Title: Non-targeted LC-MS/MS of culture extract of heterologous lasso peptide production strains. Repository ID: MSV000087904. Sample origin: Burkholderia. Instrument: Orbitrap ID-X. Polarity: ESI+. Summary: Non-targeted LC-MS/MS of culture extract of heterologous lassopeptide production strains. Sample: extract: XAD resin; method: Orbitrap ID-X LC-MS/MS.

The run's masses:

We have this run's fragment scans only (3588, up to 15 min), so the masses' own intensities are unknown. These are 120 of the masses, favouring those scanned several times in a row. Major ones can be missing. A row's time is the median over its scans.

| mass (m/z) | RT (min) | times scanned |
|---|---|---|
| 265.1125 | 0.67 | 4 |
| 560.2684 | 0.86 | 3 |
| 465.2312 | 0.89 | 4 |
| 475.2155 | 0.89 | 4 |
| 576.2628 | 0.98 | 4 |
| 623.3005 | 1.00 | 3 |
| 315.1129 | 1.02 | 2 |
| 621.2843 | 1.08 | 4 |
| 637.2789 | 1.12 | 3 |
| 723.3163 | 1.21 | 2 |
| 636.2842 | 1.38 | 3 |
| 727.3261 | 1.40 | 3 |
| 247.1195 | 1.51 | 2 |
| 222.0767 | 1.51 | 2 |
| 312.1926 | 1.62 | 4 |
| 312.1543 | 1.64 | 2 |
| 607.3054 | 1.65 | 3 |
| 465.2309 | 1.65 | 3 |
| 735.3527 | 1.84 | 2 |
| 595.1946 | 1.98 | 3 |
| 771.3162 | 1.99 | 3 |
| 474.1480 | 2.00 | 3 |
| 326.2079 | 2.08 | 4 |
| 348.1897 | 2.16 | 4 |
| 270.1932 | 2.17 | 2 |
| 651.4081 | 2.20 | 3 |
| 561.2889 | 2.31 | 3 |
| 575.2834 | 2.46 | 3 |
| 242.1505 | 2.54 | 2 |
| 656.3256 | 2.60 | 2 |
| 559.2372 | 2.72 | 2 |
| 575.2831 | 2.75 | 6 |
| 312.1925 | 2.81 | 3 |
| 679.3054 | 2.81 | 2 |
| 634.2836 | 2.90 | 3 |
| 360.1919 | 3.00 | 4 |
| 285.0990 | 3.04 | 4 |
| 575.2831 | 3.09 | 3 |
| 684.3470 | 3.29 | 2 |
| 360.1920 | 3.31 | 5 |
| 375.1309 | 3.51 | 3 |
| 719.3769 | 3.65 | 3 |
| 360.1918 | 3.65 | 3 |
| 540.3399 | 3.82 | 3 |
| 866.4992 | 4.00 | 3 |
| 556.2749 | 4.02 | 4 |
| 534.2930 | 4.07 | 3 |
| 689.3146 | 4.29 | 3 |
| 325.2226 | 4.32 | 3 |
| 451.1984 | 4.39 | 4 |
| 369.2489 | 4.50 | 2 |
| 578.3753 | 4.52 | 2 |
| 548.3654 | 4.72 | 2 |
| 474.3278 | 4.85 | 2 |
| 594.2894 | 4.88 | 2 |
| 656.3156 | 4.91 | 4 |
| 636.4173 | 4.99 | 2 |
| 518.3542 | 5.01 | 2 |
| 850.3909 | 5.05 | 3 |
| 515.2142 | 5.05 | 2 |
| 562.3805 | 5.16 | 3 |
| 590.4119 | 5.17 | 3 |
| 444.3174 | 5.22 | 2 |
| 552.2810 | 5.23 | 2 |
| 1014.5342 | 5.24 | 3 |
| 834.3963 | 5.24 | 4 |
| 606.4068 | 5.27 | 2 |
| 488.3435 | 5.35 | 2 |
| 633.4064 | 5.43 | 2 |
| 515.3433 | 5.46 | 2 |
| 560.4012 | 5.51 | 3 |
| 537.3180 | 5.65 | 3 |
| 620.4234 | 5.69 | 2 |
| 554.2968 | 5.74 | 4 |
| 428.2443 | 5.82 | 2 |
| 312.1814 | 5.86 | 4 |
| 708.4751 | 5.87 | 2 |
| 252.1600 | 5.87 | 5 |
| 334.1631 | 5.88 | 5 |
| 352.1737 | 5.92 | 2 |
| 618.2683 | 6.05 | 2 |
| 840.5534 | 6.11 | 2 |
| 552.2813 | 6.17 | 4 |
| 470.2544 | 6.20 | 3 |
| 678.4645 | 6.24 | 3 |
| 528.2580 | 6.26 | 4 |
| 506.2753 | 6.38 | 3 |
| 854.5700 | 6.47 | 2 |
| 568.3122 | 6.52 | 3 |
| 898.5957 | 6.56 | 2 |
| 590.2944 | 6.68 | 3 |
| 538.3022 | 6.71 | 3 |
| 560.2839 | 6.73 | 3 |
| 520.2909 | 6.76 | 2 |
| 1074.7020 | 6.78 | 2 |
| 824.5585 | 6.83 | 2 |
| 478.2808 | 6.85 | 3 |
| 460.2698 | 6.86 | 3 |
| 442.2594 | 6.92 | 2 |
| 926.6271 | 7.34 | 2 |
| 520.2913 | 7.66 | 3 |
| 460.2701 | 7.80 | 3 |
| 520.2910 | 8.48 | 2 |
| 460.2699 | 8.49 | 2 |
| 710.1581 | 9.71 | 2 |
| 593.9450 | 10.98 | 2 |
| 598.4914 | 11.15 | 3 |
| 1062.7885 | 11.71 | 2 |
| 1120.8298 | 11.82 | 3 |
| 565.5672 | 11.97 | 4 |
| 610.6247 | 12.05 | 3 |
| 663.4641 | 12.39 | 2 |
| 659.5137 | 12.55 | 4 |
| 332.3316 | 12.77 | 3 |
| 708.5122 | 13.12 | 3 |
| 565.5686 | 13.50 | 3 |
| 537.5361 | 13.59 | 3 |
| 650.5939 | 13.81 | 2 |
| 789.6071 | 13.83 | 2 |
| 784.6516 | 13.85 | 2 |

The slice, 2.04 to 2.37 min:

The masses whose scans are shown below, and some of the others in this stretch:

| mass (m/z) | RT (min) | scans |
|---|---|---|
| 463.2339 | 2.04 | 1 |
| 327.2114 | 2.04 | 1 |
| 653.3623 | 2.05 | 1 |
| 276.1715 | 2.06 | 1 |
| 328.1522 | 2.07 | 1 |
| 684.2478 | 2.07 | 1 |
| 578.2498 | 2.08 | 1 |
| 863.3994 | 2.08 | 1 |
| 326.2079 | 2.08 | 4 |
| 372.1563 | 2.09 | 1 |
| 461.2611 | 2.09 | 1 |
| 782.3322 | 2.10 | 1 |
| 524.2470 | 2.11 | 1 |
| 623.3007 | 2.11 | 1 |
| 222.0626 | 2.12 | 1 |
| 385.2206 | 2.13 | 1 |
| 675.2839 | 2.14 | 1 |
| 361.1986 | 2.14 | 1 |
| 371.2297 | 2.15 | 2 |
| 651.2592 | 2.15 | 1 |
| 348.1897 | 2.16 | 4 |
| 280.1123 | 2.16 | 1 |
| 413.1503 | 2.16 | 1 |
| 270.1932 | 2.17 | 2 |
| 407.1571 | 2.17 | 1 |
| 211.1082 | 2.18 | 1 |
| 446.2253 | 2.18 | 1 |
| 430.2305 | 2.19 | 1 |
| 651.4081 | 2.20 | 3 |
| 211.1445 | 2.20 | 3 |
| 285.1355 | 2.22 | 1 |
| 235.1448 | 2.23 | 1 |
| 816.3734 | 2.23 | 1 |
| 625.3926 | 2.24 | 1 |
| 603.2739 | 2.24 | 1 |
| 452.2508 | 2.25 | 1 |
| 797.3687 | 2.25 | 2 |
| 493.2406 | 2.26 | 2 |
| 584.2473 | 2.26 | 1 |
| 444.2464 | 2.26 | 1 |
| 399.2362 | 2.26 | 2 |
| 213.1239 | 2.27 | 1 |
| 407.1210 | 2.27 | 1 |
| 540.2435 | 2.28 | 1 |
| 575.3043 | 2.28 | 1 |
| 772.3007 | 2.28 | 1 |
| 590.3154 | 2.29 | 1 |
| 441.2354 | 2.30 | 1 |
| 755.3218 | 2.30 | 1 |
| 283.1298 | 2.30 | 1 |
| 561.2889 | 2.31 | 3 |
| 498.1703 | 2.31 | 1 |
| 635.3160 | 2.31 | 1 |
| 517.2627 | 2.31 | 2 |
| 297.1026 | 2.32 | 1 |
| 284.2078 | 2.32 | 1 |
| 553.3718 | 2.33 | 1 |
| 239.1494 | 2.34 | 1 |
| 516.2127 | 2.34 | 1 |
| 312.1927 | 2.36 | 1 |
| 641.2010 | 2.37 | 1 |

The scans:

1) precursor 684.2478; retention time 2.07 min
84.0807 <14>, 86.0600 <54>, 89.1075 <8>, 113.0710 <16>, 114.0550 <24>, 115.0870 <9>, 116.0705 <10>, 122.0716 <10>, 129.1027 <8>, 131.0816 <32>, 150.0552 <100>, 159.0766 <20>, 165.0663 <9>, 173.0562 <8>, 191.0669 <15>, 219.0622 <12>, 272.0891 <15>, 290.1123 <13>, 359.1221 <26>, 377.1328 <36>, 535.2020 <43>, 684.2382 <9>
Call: Small ions: 173.0562 C6H9N2O4+, 159.0766 C6H11N2O3+, 131.0816 C5H11N2O2+, 129.1027 C6H13N2O+, 122.0716 C6H8N3+, 116.0705 C5H10NO2+, 115.0870 C5H11N2O+, 114.0550 C5H8NO2+, 113.0710 C5H9N2O+, 89.1075 C4H13N2+, 86.0600 C4H8NO+, 84.0807 C5H10N+. Candidate ion formulas, none certain: C26H42N3O18+, score 0.39. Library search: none.

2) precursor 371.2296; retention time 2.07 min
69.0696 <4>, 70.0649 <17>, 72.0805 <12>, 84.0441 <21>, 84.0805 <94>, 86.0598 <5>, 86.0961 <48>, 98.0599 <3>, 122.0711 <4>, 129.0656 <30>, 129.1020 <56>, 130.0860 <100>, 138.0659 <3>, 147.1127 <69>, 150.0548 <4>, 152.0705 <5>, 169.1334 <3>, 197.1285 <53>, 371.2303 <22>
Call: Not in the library, but it fragments like PyroGlu-Pro-Lys (NCCCCC(NC(=O)C1CCCN1C(=O)C1CCC(=O)N1)C(=O)O) offset by +16.0313 = +CH4. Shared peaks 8, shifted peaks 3. Formula C17H30N4O5, [M+H]+. The link is tentative.
Fragment ions:
  371.2303: C17H31N4O5+ precursor
  197.1285: C10H17N2O2+ loss of C7H14N2O3
  147.1127: C6H15N2O2+
  130.0860: C6H12NO2+
  129.1020: C6H13N2O+
  86.0961: C5H12N+
  84.0805: C5H10N+
  84.0441: C4H6NO+
  70.0649: C4H8N+

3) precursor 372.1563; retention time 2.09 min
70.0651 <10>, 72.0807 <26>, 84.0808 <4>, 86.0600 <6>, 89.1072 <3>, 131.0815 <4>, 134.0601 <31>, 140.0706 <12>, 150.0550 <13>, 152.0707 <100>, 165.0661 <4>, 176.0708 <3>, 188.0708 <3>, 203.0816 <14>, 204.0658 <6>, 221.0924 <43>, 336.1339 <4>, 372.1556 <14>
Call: Ion C19H22N3O5+, likely [M+H]+ of C19H21N3O5; structure open. Confidence 0.87.
Fragment ions:
  372.1556: C19H22N3O5+ precursor
  221.0924: C11H13N2O3+ loss of C8H9NO2
  204.0658: C11H10NO3+ loss of C8H12N2O2
  203.0816: C11H11N2O2+ loss of C8H11NO3
  152.0707: C8H10NO2+
  150.0550: C8H8NO2+
  140.0706: C7H10NO2+
  134.0601: C8H8NO+
  131.0815: C5H11N2O2+
  86.0600: C4H8NO+
  72.0807: C4H10N+
  70.0651: C4H8N+

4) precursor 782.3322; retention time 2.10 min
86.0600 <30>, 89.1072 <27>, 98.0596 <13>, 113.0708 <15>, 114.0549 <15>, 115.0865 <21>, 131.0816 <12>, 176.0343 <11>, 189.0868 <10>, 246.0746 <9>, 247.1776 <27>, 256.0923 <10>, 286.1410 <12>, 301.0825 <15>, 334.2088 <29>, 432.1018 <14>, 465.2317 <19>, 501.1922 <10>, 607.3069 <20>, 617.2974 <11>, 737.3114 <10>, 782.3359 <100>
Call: Small ions: 131.0816 C5H11N2O2+, 115.0865 C5H11N2O+, 114.0549 C5H8NO2+, 113.0708 C5H9N2O+, 98.0596 C5H8NO+, 89.1072 C4H13N2+, 86.0600 C4H8NO+. No confident formula. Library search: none.

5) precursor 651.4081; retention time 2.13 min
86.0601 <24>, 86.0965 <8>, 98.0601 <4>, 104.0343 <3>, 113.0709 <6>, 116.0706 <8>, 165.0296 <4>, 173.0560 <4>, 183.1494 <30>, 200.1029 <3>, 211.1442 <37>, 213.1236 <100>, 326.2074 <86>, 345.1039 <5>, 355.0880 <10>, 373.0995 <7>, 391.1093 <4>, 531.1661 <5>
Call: The ion is C32H55N6O8+. Confidence 0.99.
Fragment ions:
  355.0880: C13H15N4O8+
  345.1039: C12H17N4O8+
  326.2074: C16H28N3O4+
  213.1236: C10H17N2O3+
  211.1442: C11H19N2O2+
  183.1494: C10H19N2O+
  173.0560: C6H9N2O4+
  116.0706: C5H10NO2+
  113.0709: C5H9N2O+
  98.0601: C5H8NO+
  86.0965: C5H12N+
  86.0601: C4H8NO+

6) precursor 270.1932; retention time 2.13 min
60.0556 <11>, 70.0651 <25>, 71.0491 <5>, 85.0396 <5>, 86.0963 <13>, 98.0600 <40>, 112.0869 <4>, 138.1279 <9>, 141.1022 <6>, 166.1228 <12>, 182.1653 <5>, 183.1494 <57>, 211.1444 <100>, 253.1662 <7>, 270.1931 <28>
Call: Ion C12H24N5O2+, likely [M+H]+ of C12H23N5O2; structure open. Confidence 1.00. Class: Carboxylic acids and derivatives.
Fragment ions:
  270.1931: C12H24N5O2+ precursor
  253.1662: C12H21N4O2+ loss of NH3
  211.1444: C11H19N2O2+ loss of CH5N3
  183.1494: C10H19N2O+ loss of C2H5N3O
  182.1653: C10H20N3+ loss of C2H4N2O2
  166.1228: C10H16NO+ loss of C2H8N4O
  141.1022: C7H13N2O+ loss of C5H11N3O
  138.1279: C9H16N+ loss of C3H8N4O2
  98.0600: C5H8NO+ loss of C7H16N4O
  86.0963: C5H12N+ loss of C7H12N4O2
  85.0396: C3H5N2O+ loss of C9H19N3O
  71.0491: C4H7O+ loss of C8H17N5O
  70.0651: C4H8N+
Possible structures for C12H23N5O2 [M+H]+ (probability):
  cyclo(L-Leu-Arg), CC(C)CC1NC(=O)C(CCCNC(=N)N)NC1=O 0.44
  CCC(C)C1NC(=O)C(CCCNC(=N)N)NC1=O (in silico) 0.07
  not listed 0.49

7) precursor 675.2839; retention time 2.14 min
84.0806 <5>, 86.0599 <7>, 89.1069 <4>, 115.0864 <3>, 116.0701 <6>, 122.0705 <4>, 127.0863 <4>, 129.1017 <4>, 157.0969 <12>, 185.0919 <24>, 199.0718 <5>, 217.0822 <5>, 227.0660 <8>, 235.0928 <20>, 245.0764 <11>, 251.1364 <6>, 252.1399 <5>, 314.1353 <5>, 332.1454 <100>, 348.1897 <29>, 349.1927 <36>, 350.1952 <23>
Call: Ion C27H43N6O14+, likely [M+H]+ of C27H42N6O14; structure open. A better scan would help confirm this. Confidence 0.90.
Fragment ions:
  332.1454: C13H22N3O7+
  314.1353: C13H20N3O6+
  245.0764: C9H13N2O6+
  235.0928: C8H15N2O6+
  227.0660: C9H11N2O5+
  217.0822: C8H13N2O5+
  185.0919: C8H13N2O3+
  157.0969: C7H13N2O2+
  129.1017: C6H13N2O+
  116.0701: C5H10NO2+
  89.1069: C4H13N2+
  86.0599: C4H8NO+
  84.0806: C5H10N+

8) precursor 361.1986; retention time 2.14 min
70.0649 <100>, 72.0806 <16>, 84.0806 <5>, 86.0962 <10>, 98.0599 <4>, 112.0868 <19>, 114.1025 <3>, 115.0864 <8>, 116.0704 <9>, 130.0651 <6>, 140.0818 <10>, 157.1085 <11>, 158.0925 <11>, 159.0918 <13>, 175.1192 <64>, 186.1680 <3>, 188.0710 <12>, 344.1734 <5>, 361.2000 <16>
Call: Ion C17H25N6O3+, likely [M+H]+ of C17H24N6O3; structure open. Confidence 0.95. Class: Carboxylic acids and derivatives.
Fragment ions:
  361.2000: C17H25N6O3+ precursor
  188.0710: C11H10NO2+ loss of C6H15N5O
  175.1192: C6H15N4O2+ loss of C11H10N2O
  159.0918: C10H11N2+
  158.0925: C6H12N3O2+
  157.1085: C6H13N4O+
  140.0818: C6H10N3O+
  130.0651: C9H8N+
  116.0704: C5H10NO2+
  115.0864: C5H11N2O+
  112.0868: C5H10N3+
  86.0962: C5H12N+
  84.0806: C5H10N+
  72.0806: C4H10N+
  70.0649: C4H8N+
Possible structures for C17H24N6O3 [M+H]+ (probability):
  N=C(N)NCCCC(N)C(=O)NC(Cc1c[nH]c2ccccc12)C(=O)O 0.19
  not listed 0.81

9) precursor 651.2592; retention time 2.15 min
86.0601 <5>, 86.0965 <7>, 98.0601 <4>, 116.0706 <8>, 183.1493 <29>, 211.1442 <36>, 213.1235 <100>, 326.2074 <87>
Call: Small ions: 116.0706 C5H10NO2+, 86.0965 C5H12N+. Candidate ion formulas, none certain: C31H43N2O11S+, score 0.24. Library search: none.

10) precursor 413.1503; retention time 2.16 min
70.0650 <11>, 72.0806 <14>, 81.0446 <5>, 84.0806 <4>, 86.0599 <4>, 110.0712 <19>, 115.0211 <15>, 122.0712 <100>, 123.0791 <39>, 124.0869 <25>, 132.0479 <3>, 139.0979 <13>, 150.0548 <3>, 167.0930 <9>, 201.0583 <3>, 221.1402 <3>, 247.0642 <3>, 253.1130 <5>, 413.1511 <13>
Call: Small ions: 167.0930 C7H11N4O+, 139.0979 C6H11N4+, 124.0869 C6H10N3+, 122.0712 C6H8N3+, 110.0712 C5H8N3+, 81.0446 C4H5N2+, 72.0806 C4H10N+, 70.0650 C4H8N+. Candidate ion formulas, none certain: C17H25N4O6S+, score 0.17. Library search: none.

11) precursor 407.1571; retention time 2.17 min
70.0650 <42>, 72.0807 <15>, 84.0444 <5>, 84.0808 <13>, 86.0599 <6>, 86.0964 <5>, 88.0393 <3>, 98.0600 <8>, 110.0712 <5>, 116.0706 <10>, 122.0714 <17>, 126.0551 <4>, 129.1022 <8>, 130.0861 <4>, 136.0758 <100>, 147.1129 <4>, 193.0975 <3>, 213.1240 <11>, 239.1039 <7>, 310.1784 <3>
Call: Ion formula probably C18H23N4O7+. Confidence 0.54.
Fragment ions:
  213.1240: C10H17N2O3+ loss of C8H6N2O4
  136.0758: C8H10NO+
  129.1022: C6H13N2O+
  122.0714: C6H8N3+
  116.0706: C5H10NO2+
  110.0712: C5H8N3+
  98.0600: C5H8NO+
  86.0964: C5H12N+
  86.0599: C4H8NO+
  84.0808: C5H10N+
  84.0444: C4H6NO+
  72.0807: C4H10N+
  70.0650: C4H8N+

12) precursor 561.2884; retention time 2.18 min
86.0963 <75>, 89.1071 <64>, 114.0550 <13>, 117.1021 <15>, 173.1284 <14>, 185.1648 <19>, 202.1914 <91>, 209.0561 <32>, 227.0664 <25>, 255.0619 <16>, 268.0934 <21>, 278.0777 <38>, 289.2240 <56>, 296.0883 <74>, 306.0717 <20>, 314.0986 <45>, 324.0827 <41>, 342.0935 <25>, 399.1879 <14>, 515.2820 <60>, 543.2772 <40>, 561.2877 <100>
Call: Ion C23H41N6O10+, likely [M+H]+ of C23H40N6O10; structure open. Confidence 0.95.
Fragment ions:
  561.2877: C23H41N6O10+ precursor
  543.2772: C23H39N6O9+ loss of H2O
  515.2820: C22H39N6O8+ loss of CH2O2
  399.1879: C17H27N4O7+ loss of C6H14N2O3
  342.0935: C13H16N3O8+
  314.0986: C12H16N3O7+
  306.0717: C13H12N3O6+
  296.0883: C12H14N3O6+
  289.2240: C13H29N4O3+
  278.0777: C12H12N3O5+
  268.0934: C11H14N3O5+
  227.0664: C9H11N2O5+
  209.0561: C9H9N2O4+
  202.1914: C10H24N3O+
  185.1648: C10H21N2O+
  173.1284: C8H17N2O2+
  117.1021: C5H13N2O+
  114.0550: C5H8NO2+
  89.1071: C4H13N2+
  86.0963: C5H12N+

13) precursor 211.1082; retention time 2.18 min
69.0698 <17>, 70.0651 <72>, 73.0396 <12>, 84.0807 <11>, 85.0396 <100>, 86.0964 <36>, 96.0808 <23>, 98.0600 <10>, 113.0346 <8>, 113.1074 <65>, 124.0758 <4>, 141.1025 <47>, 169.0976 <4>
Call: The ion is C10H15N2O3+. Confidence 0.99.
Fragment ions:
  169.0976: C8H13N2O2+ loss of C2H2O
  141.1025: C7H13N2O+ loss of C3H2O2
  124.0758: C7H10NO+ loss of C3H5NO2
  113.1074: C6H13N2+ loss of C4H2O3
  113.0346: C4H5N2O2+ loss of C6H10O
  98.0600: C5H8NO+ loss of C5H7NO2
  96.0808: C6H10N+ loss of C4H5NO3
  86.0964: C5H12N+ loss of C5H3NO3
  85.0396: C3H5N2O+ loss of C7H10O2
  84.0807: C5H10N+ loss of C5H5NO3
  73.0396: C2H5N2O+ loss of C8H10O2
  70.0651: C4H8N+ loss of C6H7NO3
  69.0698: C5H9+ loss of C5H6N2O3

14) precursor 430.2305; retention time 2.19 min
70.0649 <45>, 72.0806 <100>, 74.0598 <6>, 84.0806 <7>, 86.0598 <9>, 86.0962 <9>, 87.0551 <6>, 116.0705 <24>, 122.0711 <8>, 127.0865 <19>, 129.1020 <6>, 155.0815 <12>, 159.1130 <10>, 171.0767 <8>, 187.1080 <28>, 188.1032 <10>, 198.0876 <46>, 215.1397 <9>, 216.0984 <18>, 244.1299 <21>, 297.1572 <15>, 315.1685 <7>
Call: Ion C18H32N5O7+, likely [M+H]+ of C18H31N5O7; structure open. Confidence 1.00.
Fragment ions:
  297.1572: C15H23NO5+•
  244.1299: C10H18N3O4+ loss of C8H14N2O3
  216.0984: C8H14N3O4+
  215.1397: C10H19N2O3+
  198.0876: C8H12N3O3+
  188.1032: C7H14N3O3+
  187.1080: C8H15N2O3+
  171.0767: C7H11N2O3+
  159.1130: C7H15N2O2+
  155.0815: C7H11N2O2+
  129.1020: C6H13N2O+
  127.0865: C6H11N2O+
  122.0711: C6H8N3+
  116.0705: C5H10NO2+
  87.0551: C3H7N2O+
  86.0962: C5H12N+
  86.0598: C4H8NO+
  84.0806: C5H10N+
  74.0598: C3H8NO+
  72.0806: C4H10N+
  70.0649: C4H8N+

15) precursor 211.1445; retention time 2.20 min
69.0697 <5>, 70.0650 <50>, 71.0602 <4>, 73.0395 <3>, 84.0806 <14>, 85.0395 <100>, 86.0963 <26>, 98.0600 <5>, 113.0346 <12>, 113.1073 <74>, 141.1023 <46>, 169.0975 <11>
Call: The ion is C11H19N2O2+. Confidence 1.00.
Fragment ions:
  169.0975: C8H13N2O2+ loss of C3H6
  141.1023: C7H13N2O+ loss of C4H6O
  113.1073: C6H13N2+ loss of C5H6O2
  113.0346: C4H5N2O2+ loss of C7H14
  98.0600: C5H8NO+ loss of C6H11NO
  86.0963: C5H12N+ loss of C6H7NO2
  85.0395: C3H5N2O+ loss of C8H14O
  84.0806: C5H10N+ loss of C6H9NO2
  70.0650: C4H8N+ loss of C7H11NO2
  69.0697: C5H9+ loss of C6H10N2O2

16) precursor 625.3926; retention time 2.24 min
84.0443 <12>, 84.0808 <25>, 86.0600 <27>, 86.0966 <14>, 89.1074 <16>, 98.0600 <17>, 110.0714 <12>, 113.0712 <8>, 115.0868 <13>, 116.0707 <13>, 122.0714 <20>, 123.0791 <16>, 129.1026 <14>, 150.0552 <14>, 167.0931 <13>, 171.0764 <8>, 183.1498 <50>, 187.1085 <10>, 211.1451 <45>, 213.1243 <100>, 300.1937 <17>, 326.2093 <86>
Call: Ion formula probably C30H53N6O8+. Confidence 0.57.
Fragment ions:
  213.1243: C10H17N2O3+
  211.1451: C11H19N2O2+
  187.1085: C8H15N2O3+
  183.1498: C10H19N2O+
  171.0764: C7H11N2O3+
  167.0931: C7H11N4O+
  150.0552: C8H8NO2+
  129.1026: C6H13N2O+
  123.0791: C6H9N3+•
  122.0714: C6H8N3+
  116.0707: C5H10NO2+
  115.0868: C5H11N2O+
  113.0712: C5H9N2O+
  110.0714: C5H8N3+
  98.0600: C5H8NO+
  89.1074: C4H13N2+
  86.0966: C5H12N+
  86.0600: C4H8NO+
  84.0808: C5H10N+
  84.0443: C4H6NO+
Possible structures for C30H52N6O8 [M+H]+ (probability):
  COC(=O)C=CC(CC(C)C)NC(=O)CCC(NC(=O)C(CC(C)C)NC(=O)C(CC(C)C)C(=O)NC(=O)C(C)N)C(N)=O 0.20
  not listed 0.80

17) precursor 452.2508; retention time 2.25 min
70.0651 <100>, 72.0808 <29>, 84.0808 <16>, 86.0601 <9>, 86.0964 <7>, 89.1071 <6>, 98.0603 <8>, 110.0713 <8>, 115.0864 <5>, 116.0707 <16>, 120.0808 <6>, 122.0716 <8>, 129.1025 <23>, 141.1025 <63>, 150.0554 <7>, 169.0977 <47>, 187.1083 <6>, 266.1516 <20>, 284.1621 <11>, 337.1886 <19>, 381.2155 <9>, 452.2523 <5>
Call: Ion formula probably C21H34N5O6+. Confidence 0.57.
Fragment ions:
  452.2523: C21H34N5O6+ precursor
  337.1886: C18H27NO5+•
  284.1621: C15H24O5+•
  266.1516: C15H22O4+•
  187.1083: C8H15N2O3+
  169.0977: C8H13N2O2+
  150.0554: C8H8NO2+
  141.1025: C7H13N2O+
  129.1025: C6H13N2O+
  122.0716: C6H8N3+
  120.0808: C8H10N+
  116.0707: C5H10NO2+
  115.0864: C5H11N2O+
  110.0713: C5H8N3+
  98.0603: C5H8NO+
  89.1071: C4H13N2+
  86.0964: C5H12N+
  86.0601: C4H8NO+
  84.0808: C5H10N+
  72.0808: C4H10N+
  70.0651: C4H8N+
Possible structures for C21H33N5O6 [M+H]+ (probability):
  CC(NC(=O)C1CCCN1C(=O)C(C)NC(=O)C1CCCN1)C(=O)N1CCCC1C(=O)O (in silico) 0.08
  CC(N)C(=O)N1CCCC1C(=O)NC(C)C(=O)N1CCCC1C(=O)N1CCCC1C(=O)O (in silico) 0.03
  not listed 0.89

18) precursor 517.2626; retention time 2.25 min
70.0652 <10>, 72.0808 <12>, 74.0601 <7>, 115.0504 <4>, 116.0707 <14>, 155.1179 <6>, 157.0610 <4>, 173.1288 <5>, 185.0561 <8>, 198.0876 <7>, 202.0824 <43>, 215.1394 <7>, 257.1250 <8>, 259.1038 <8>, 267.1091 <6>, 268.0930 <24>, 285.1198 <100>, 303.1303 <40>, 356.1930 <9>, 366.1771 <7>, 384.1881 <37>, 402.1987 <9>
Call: Ion C21H37N6O9+, likely [M+H]+ of C21H36N6O9; structure open. Confidence 0.99.
Fragment ions:
  402.1987: C16H28N5O7+ loss of C5H9NO2
  384.1881: C16H26N5O6+ loss of C5H11NO3
  356.1930: C15H26N5O5+ loss of C6H11NO4
  303.1303: C11H19N4O6+
  285.1198: C11H17N4O5+
  268.0930: C11H14N3O5+
  267.1091: C11H15N4O4+
  259.1038: C9H15N4O5+
  257.1250: C10H17N4O4+
  215.1394: C10H19N2O3+
  202.0824: C7H12N3O4+
  198.0876: C8H12N3O3+
  173.1288: C8H17N2O2+
  157.0610: C6H9N2O3+
  155.1179: C8H15N2O+
  116.0707: C5H10NO2+
  115.0504: C4H7N2O2+
  74.0601: C3H8NO+
  72.0808: C4H10N+
  70.0652: C4H8N+

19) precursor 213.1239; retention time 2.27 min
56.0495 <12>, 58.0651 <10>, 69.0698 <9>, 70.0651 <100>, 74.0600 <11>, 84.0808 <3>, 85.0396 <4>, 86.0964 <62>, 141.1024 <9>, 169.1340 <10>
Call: The ion is C10H17N2O3+. Confidence 1.00.
Fragment ions:
  169.1340: C9H17N2O+ loss of CO2
  141.1024: C7H13N2O+ loss of C3H4O2
  86.0964: C5H12N+ loss of C5H5NO3
  85.0396: C3H5N2O+ loss of C7H12O2
  74.0600: C3H8NO+ loss of C7H9NO2
  70.0651: C4H8N+ loss of C6H9NO3
  69.0698: C5H9+ loss of C5H8N2O3
  58.0651: C3H8N+ loss of C7H9NO3
  56.0495: C3H6N+ loss of C7H11NO3

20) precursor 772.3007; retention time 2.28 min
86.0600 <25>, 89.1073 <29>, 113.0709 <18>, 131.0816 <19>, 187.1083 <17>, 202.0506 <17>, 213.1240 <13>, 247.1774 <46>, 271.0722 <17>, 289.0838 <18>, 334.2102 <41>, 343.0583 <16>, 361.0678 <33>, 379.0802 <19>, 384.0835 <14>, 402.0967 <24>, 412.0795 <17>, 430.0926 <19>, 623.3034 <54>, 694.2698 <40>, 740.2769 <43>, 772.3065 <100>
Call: Small ions: 131.0816 C5H11N2O2+, 113.0709 C5H9N2O+, 89.1073 C4H13N2+, 86.0600 C4H8NO+. No confident formula. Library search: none.

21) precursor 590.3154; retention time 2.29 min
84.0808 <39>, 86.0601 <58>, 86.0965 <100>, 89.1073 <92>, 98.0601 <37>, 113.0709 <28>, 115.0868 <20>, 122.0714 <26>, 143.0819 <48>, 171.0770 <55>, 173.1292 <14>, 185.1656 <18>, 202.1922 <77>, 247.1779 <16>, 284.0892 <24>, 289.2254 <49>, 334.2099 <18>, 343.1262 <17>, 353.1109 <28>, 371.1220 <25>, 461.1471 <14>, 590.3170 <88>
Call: Small ions: 171.0770 C7H11N2O3+, 143.0819 C6H11N2O2+, 122.0714 C6H8N3+, 115.0868 C5H11N2O+, 113.0709 C5H9N2O+, 98.0601 C5H8NO+, 89.1073 C4H13N2+, 86.0965 C5H12N+, 86.0601 C4H8NO+, 84.0808 C5H10N+. No confident formula. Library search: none.

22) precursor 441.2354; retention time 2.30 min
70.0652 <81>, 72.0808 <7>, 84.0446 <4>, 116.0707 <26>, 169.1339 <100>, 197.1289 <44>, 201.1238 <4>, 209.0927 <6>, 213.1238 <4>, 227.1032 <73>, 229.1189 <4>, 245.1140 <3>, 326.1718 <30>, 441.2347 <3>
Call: Ion C20H33N4O7+, likely [M+H]+ of C20H32N4O7; structure open. Confidence 0.98.
Fragment ions:
  441.2347: C20H33N4O7+ precursor
  326.1718: C15H24N3O5+ loss of C5H9NO2
  229.1189: C10H17N2O4+
  227.1032: C10H15N2O4+
  213.1238: C10H17N2O3+
  209.0927: C10H13N2O3+
  197.1289: C10H17N2O2+
  169.1339: C9H17N2O+
  116.0707: C5H10NO2+
  72.0808: C4H10N+
  70.0652: C4H8N+
Possible structures for C20H32N4O7 [M+H]+ (probability):
  CC(C)C(NC(=O)C1CCCN1)C(=O)NC(CCC(=O)O)C(=O)N1CCCC1C(=O)O (in silico) 0.22
  not listed 0.78

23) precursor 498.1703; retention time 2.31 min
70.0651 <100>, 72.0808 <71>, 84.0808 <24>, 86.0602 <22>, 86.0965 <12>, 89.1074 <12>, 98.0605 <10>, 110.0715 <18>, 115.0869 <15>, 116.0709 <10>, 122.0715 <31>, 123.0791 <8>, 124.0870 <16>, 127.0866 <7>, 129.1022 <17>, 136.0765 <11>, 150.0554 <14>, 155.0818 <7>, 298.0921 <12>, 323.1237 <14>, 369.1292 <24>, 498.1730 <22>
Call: Tentatively (anNAM)-Ae, CC(=O)NC1C2OCC(O2)C(O)C1OC(C)C(=O)NC(C)C(=O)NC(CCC(=O)O)C(=O)O or a related isomer (C19H29N3O11, [M+Na]+). Confidence 0.52. Class: Carboxylic acids and derivatives. This ion alone may not settle the call.
Fragment ions:
  498.1730: C19H29N3NaO11+ precursor
  369.1292: C16H21N2O8+ loss of C3H8NNaO3
  323.1237: C15H19N2O6+ loss of C4H10NNaO5
  298.0921: C13H16NO7+
  155.0818: C7H11N2O2+
  150.0554: C8H8NO2+
  136.0765: C8H10NO+
  129.1022: C6H13N2O+
  127.0866: C6H11N2O+
  124.0870: C6H10N3+
  122.0715: C6H8N3+
  116.0709: C5H10NO2+
  115.0869: C5H11N2O+
  110.0715: C5H8N3+
  98.0605: C5H8NO+
  89.1074: C4H13N2+
  86.0965: C5H12N+
  86.0602: C4H8NO+
  84.0808: C5H10N+
  72.0808: C4H10N+
  70.0651: C4H8N+

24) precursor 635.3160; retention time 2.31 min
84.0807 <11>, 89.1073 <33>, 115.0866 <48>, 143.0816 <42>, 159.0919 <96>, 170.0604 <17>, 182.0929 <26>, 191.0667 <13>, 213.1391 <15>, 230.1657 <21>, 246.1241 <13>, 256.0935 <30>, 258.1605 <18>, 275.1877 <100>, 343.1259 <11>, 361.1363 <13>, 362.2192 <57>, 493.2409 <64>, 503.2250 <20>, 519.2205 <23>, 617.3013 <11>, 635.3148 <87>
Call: Ion C28H43N8O9+, likely [M+H]+ of C28H42N8O9; structure open. Confidence 0.99.
Fragment ions:
  635.3148: C28H43N8O9+ precursor
  519.2205: C23H31N6O8+ loss of C5H12N2O
  503.2250: C23H31N6O7+ loss of C5H12N2O2
  493.2409: C22H33N6O7+ loss of C6H10N2O2
  362.2192: C18H28N5O3+
  258.1605: C15H20N3O+
  246.1241: C13H16N3O2+
  230.1657: C14H20N3+
  213.1391: C14H17N2+
  182.0929: C8H12N3O2+
  170.0604: C11H8NO+
  159.0919: C10H11N2+
  143.0816: C6H11N2O2+
  115.0866: C5H11N2O+
  89.1073: C4H13N2+
  84.0807: C5H10N+

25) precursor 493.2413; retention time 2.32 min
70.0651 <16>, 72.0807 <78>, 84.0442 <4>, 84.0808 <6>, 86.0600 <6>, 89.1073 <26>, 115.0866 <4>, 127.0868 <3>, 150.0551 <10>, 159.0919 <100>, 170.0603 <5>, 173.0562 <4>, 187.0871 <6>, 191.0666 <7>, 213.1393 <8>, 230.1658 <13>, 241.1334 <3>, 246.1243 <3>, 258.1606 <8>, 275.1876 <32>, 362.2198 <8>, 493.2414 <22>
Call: Small ions: 159.0919 C10H11N2+, 89.1073 C4H13N2+, 86.0600 C4H8NO+, 84.0808 C5H10N+, 72.0807 C4H10N+, 70.0651 C4H8N+. Candidate ion formulas, none certain: C22H33N6O7+, score 0.13. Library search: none.

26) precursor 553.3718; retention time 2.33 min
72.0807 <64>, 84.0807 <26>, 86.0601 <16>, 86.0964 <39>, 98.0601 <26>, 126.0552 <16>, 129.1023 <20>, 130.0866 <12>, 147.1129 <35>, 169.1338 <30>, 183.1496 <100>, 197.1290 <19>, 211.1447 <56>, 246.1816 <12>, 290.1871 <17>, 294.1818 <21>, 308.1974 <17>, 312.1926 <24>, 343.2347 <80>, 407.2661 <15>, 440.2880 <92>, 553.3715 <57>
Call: Ion C27H49N6O6+, likely [M+H]+ of C27H48N6O6; structure open. Confidence 1.00.
Fragment ions:
  553.3715: C27H49N6O6+ precursor
  407.2661: C21H35N4O4+ loss of C6H14N2O2
  343.2347: C16H31N4O4+
  312.1926: C15H26N3O4+
  308.1974: C16H26N3O3+
  294.1818: C15H24N3O3+
  290.1871: C16H24N3O2+
  246.1816: C11H24N3O3+
  211.1447: C11H19N2O2+
  197.1290: C10H17N2O2+
  183.1496: C10H19N2O+
  169.1338: C9H17N2O+
  147.1129: C6H15N2O2+
  130.0866: C6H12NO2+
  129.1023: C6H13N2O+
  126.0552: C6H8NO2+
  98.0601: C5H8NO+
  86.0964: C5H12N+
  86.0601: C4H8NO+
  84.0807: C5H10N+
  72.0807: C4H10N+

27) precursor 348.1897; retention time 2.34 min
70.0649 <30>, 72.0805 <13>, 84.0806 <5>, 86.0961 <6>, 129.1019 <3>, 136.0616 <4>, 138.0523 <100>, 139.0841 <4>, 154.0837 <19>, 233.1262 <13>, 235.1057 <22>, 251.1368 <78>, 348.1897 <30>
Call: Ion C16H27N3NaO4+, likely [M+Na]+ of C16H27N3O4; structure open. Confidence 0.95.
Fragment ions:
  348.1897: C16H27N3NaO4+ precursor
  251.1368: C11H20N2NaO3+ loss of C5H7NO
  235.1057: C10H16N2NaO3+ loss of C6H11NO
  233.1262: C11H18N2NaO2+ loss of C5H9NO2
  154.0837: C6H13NNaO2+ loss of C10H14N2O2
  139.0841: C5H12N2NaO+
  138.0523: C5H9NNaO2+
  86.0961: C5H12N+
  84.0806: C5H10N+
  72.0805: C4H10N+
  70.0649: C4H8N+
Possible structures for C16H27N3O4 [M+Na]+ (probability):
  Ile-Pro-Pro, CCC(C)C(N)C(=O)N1CCCC1C(=O)N1CCCC1C(=O)O 0.38
  Leu-Pro-Pro, CC(C)CC(N)C(=O)N1CCCC1C(=O)N1CCCC1C(=O)O 0.35
  not listed 0.27

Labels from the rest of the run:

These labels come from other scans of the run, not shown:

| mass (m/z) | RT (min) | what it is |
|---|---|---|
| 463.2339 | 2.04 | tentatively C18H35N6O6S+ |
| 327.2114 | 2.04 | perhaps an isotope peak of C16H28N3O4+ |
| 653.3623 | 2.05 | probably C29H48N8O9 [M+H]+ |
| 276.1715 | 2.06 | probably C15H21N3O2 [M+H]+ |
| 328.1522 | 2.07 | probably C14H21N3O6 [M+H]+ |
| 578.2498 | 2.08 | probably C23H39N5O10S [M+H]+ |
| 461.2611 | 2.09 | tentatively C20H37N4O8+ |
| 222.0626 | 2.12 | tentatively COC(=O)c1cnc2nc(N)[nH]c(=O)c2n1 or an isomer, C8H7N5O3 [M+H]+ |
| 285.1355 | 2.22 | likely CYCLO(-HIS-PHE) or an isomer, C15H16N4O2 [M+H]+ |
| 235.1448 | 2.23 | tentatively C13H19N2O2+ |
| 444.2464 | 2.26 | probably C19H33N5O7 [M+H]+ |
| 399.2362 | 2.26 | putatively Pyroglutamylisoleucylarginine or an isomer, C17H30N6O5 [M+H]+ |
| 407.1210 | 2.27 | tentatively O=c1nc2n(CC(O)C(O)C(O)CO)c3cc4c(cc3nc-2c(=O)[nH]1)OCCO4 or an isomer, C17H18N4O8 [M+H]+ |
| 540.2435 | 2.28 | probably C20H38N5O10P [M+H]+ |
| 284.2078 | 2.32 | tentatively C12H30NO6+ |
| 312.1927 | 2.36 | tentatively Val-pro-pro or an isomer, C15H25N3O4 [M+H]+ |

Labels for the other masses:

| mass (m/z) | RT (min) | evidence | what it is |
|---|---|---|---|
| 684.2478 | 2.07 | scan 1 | unlabelled |
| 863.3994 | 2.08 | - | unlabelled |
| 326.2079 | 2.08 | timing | probably [M+H]+ of the molecule that gives 348.1897 (C16H27N3O4) |
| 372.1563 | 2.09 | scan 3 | probably C19H21N3O5 [M+H]+ |
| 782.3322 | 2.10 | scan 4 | unlabelled |
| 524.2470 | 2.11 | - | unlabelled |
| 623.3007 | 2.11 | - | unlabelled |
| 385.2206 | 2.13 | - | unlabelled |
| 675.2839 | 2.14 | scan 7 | probably C27H42N6O14 [M+H]+ |
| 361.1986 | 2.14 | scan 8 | probably C17H24N6O3 [M+H]+ |
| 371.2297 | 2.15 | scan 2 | probably C17H30N4O5 [M+H]+ |
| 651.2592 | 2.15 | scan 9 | unlabelled |
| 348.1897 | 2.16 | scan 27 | probably C16H27N3O4 [M+Na]+ |
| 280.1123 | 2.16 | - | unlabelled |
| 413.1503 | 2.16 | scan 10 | unlabelled |
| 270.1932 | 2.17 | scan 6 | probably C12H23N5O2 [M+H]+ |
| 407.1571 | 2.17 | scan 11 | tentatively C18H23N4O7+ |
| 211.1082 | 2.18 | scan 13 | C10H15N2O3+ |
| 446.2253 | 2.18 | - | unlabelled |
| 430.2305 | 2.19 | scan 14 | probably C18H31N5O7 [M+H]+ |
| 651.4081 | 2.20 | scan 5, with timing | probably [2M+H]+ of the molecule that gives 348.1897 (C16H27N3O4) |
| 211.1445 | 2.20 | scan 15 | C11H19N2O2+ |
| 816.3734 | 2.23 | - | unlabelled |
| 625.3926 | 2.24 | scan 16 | tentatively C30H53N6O8+ |
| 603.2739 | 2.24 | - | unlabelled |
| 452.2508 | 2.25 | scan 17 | tentatively C21H34N5O6+ |
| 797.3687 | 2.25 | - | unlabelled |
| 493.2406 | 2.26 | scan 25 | unlabelled |
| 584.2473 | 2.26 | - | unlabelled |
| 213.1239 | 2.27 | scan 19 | C10H17N2O3+ |
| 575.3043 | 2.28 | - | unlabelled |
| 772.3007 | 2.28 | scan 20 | unlabelled |
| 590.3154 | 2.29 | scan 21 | unlabelled |
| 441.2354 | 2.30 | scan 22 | probably C20H32N4O7 [M+H]+ |
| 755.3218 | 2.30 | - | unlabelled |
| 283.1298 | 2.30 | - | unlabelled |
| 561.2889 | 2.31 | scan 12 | probably C23H40N6O10 [M+H]+ |
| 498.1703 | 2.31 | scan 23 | tentatively (anNAM)-Ae or an isomer, C19H29N3O11 [M+Na]+ |
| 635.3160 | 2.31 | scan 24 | probably C28H42N8O9 [M+H]+ |
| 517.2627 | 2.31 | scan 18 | probably C21H36N6O9 [M+H]+ |
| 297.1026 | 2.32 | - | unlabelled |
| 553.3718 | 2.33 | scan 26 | probably C27H48N6O6 [M+H]+ |
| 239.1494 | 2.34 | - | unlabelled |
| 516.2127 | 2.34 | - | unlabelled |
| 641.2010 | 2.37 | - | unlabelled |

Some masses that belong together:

- At 2.16 min, 3 masses probably come from one molecule, C16H27N3O4: 348.1897 [M+Na]+, 326.2079 [M+H]+ and 651.4081 [2M+H]+.